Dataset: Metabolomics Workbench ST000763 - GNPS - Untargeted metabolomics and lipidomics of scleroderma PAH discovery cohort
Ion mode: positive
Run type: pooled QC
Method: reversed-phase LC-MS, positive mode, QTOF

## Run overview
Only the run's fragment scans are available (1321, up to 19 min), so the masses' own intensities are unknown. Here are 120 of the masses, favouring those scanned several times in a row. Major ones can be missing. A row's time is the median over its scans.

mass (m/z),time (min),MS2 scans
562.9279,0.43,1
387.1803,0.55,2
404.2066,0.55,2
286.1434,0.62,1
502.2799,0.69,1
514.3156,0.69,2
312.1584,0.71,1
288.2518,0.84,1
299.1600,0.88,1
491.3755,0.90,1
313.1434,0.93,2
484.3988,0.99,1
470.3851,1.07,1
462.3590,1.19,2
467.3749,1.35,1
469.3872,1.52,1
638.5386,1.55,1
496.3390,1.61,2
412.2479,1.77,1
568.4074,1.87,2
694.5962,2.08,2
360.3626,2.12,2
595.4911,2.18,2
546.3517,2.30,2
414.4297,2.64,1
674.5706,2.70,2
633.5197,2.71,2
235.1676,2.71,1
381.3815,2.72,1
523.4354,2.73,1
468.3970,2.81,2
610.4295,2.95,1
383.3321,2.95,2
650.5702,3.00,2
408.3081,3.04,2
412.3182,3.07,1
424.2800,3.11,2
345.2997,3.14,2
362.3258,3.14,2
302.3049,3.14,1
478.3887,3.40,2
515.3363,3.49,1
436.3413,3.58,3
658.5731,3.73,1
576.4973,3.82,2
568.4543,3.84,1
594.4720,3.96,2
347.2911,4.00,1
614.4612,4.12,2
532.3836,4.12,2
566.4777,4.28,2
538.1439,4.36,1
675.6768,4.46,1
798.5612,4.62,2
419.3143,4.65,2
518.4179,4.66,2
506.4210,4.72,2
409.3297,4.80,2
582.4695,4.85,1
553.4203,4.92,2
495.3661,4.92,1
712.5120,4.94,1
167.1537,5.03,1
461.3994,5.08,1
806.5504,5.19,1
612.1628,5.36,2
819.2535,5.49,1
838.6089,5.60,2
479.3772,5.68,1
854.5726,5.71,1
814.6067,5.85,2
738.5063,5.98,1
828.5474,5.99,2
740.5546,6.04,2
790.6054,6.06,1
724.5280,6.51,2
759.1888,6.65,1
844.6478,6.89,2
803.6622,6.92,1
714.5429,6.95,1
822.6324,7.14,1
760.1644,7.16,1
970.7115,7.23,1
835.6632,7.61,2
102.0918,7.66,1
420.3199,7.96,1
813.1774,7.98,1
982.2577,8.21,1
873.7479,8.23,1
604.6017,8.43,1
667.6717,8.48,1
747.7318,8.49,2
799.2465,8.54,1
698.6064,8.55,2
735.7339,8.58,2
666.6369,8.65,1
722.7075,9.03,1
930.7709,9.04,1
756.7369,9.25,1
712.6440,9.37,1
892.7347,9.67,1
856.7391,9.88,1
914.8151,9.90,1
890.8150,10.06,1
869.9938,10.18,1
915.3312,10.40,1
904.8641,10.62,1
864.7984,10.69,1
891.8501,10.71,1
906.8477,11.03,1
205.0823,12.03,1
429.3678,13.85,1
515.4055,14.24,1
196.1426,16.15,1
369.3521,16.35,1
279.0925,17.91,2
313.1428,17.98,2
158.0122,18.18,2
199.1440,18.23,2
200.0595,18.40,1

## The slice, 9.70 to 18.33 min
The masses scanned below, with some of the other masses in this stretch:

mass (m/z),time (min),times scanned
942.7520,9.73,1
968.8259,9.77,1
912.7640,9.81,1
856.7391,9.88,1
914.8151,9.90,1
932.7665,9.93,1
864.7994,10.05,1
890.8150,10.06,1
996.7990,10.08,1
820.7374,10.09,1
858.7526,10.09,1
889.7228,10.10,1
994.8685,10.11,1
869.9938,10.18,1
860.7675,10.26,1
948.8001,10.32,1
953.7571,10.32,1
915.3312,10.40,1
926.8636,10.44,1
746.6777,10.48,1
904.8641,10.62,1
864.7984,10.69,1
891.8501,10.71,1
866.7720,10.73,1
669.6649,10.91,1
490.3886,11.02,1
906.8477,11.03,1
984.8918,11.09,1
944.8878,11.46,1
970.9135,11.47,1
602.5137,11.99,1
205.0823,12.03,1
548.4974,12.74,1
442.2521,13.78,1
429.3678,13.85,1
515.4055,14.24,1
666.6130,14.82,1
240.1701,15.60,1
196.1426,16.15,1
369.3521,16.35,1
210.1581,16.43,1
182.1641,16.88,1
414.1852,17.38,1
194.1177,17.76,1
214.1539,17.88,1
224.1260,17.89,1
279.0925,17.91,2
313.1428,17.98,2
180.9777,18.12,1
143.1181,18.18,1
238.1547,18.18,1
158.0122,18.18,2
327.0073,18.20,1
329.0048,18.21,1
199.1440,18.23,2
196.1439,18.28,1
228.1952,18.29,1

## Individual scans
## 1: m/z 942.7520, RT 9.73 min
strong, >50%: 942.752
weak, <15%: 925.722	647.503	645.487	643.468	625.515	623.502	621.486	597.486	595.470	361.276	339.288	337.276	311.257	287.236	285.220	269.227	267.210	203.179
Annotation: The ion is C61H100NO6+. Estimated probability 1.00. Likely class: Glycerolipids.
Annotated peaks:
m/z 942.752 precursor
m/z 647.503 C43H67O4+
m/z 645.487 C43H65O4+
m/z 623.502 C41H67O4+
m/z 621.486 C41H65O4+
m/z 361.276 C23H37O3+
m/z 339.288 C21H39O3+
m/z 337.276 C21H37O3+
m/z 287.236 C20H31O+
m/z 269.227 C20H29+
m/z 267.210 C20H27+
m/z 203.179 C15H23+

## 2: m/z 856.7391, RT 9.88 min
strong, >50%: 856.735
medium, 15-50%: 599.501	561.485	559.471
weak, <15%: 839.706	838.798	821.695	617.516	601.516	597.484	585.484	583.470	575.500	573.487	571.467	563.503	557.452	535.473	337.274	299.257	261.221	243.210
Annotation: The ion is best explained as C54H98NO6+.
Annotated peaks:
m/z 856.735 precursor
m/z 617.516 C39H69O5+
m/z 599.501 C39H67O4+
m/z 583.470 C38H63O4+
m/z 573.487 C37H65O4+
m/z 563.503 C36H67O4+
m/z 559.471 C36H63O4+
m/z 535.473 C34H63O4+
m/z 337.274 C21H37O3+
m/z 261.221 C18H29O+
m/z 243.210 C18H27+

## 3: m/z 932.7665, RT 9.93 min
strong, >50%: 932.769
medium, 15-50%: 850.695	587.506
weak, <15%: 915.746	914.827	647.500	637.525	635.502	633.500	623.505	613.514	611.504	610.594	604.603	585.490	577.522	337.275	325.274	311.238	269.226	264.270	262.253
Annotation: The ion is C60H102NO6+. Estimated probability 0.91. Likely class: Glycerolipids.
Annotated peaks:
m/z 932.769 precursor
m/z 915.746 C60H99O6+ loss of NH3
m/z 850.695 C54H92NO6+ loss of C6H10
m/z 635.502 C42H67O4+
m/z 623.505 C41H67O4+
m/z 611.504 C40H67O4+
m/z 610.594 C42H76NO+
m/z 587.506 C38H67O4+
m/z 585.490 C38H65O4+
m/z 337.275 C21H37O3+
m/z 325.274 C20H37O3+
m/z 311.238 C22H31O+
m/z 264.270 C18H34N+

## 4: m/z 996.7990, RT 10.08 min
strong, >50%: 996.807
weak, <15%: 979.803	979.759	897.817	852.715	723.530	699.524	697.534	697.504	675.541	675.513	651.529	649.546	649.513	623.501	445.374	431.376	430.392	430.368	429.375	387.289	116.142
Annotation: The ion is C65H106NO6+.

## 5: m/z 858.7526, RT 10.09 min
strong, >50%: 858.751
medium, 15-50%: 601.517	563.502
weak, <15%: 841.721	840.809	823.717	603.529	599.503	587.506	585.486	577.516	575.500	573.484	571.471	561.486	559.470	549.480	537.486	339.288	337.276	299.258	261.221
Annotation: The ion is C54H100NO6+.

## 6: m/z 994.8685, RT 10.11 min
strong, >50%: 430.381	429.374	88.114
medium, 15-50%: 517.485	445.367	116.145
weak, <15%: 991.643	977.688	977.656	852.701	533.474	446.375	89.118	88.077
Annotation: Tentative composition C64H114NO6+. The selected precursor is its M+2 isotope peak. Estimated probability 0.54.

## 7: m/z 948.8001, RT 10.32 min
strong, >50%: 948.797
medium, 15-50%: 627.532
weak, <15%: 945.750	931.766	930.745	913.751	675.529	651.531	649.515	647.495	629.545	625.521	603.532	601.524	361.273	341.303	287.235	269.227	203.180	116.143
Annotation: Precursor ion composition C61H106NO6+; no structure assigned.
Annotated peaks:
m/z 948.797 precursor
m/z 647.495 C42H65NO4+•
m/z 625.521 C41H69O4+
m/z 269.227 C20H29+
m/z 203.180 C15H23+

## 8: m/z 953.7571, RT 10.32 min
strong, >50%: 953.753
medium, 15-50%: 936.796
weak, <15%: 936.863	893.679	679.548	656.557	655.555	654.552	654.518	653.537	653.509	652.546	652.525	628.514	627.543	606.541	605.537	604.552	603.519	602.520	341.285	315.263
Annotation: The ion is C61H102NaO6+. This ion alone may not settle the call.

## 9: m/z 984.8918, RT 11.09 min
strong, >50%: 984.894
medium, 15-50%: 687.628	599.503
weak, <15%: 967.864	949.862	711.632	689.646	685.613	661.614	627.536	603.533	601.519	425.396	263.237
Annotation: The ion is C63H118NO6+. Estimated probability 1.00. Likely class: Glycerolipids.
Annotated peaks:
m/z 984.894 precursor
m/z 689.646 C45H85O4+
m/z 687.628 C45H83O4+
m/z 685.613 C45H81O4+
m/z 601.519 C39H69O4+
m/z 599.503 C39H67O4+

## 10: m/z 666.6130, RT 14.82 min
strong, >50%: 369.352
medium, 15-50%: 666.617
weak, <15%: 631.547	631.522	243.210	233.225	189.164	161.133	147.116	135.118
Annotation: The ion is C45H80NO2+. Estimated probability 1.00.
Annotated peaks:
m/z 666.617 precursor
m/z 369.352 C27H45+

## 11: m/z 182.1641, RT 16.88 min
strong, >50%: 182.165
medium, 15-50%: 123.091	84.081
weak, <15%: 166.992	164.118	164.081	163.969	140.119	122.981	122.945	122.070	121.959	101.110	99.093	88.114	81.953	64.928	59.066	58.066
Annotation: Tentative composition C10H20N3+. This spectrum alone may not be enough to confirm it.

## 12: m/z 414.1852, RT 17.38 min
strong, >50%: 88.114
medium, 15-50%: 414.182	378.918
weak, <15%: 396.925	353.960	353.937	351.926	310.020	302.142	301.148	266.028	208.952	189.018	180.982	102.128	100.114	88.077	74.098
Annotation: Small ions: 102.128 C6H16N+, 88.077 C4H10NO+. No formula scored well. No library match.

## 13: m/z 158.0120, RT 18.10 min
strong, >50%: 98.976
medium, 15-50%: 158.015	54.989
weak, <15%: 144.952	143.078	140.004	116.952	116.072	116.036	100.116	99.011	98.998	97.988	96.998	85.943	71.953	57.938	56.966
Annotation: Reads as inorganic or metal-containing ion. Estimated probability 0.80.

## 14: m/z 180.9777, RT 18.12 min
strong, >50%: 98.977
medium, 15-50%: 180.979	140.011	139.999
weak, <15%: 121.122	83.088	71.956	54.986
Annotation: Reads as inorganic or metal-containing ion. Estimated probability 0.80.

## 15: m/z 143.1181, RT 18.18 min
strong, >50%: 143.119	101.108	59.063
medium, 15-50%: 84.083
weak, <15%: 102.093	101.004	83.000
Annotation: Tentative composition C7H15N2O+. This spectrum alone may not be enough to confirm it.

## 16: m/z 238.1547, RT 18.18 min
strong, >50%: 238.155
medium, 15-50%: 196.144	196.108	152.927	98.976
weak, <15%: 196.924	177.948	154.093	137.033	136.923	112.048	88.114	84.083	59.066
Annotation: Tentative composition C12H20N3O2+. This ion alone may not settle the call.

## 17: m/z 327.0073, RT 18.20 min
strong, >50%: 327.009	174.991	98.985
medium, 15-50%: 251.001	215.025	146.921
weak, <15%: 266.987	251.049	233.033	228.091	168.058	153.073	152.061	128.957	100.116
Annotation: Tentative composition C9H19Cl3O4P+. A better scan would help confirm this.

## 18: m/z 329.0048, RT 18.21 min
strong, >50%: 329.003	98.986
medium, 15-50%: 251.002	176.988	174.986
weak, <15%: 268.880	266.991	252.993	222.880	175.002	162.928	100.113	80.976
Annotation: Reads as inorganic or metal-containing ion. Estimated probability 0.80.

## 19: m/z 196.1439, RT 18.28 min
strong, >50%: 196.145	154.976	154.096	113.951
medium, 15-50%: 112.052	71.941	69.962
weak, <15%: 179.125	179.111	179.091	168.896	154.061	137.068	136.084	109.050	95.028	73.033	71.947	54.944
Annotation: Tentative composition C10H18N3O+. This ion alone may not settle the call. Much of the strong signal is not assigned to this ion.

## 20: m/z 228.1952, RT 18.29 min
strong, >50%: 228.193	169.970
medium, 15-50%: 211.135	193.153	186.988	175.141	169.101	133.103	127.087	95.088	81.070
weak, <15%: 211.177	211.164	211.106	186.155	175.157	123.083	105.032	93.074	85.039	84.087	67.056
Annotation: Small ions: 81.070 C6H9+. No formula scored well. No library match.

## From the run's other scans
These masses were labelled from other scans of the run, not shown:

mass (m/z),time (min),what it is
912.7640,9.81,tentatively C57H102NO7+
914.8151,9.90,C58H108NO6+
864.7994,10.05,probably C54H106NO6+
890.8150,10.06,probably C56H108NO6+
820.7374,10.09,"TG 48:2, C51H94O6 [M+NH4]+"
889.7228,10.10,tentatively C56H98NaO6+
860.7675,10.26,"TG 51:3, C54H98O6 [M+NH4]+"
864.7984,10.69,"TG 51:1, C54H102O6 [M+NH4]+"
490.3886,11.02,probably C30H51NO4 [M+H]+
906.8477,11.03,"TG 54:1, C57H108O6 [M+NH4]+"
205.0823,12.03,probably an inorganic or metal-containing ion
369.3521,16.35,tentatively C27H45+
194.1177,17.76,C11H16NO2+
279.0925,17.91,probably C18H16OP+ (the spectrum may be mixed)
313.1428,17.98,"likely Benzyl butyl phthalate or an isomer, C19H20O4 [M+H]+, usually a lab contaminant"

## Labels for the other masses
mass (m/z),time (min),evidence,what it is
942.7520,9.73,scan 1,C61H100NO6+
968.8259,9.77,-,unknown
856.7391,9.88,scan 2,C54H98NO6+
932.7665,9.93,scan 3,C60H102NO6+
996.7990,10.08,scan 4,probably C65H106NO6+
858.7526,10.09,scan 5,probably C54H100NO6+
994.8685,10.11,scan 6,perhaps an isotope peak of C64H114NO6+
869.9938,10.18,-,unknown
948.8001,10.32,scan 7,C61H106NO6+
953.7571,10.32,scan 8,probably C61H102NaO6+
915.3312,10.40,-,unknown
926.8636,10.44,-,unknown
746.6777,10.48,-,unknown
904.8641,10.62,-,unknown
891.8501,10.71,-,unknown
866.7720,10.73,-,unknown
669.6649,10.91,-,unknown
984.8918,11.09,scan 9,C63H118NO6+
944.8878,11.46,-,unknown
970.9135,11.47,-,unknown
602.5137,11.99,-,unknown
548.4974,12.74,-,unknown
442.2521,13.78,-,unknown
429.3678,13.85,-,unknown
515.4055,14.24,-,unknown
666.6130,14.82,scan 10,C45H80NO2+
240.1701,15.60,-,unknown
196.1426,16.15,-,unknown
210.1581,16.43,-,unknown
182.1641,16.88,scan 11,tentatively C10H20N3+
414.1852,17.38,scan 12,unknown
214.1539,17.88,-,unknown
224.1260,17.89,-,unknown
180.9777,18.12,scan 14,probably an inorganic or metal-containing ion
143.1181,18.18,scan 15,tentatively C7H15N2O+
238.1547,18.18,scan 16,tentatively C12H20N3O2+
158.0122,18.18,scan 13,probably an inorganic or metal-containing ion
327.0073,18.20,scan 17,tentatively C9H19Cl3O4P+
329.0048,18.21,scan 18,probably an inorganic or metal-containing ion
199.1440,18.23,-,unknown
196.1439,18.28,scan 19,tentatively C10H18N3O+ (the spectrum may be mixed)
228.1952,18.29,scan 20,unknown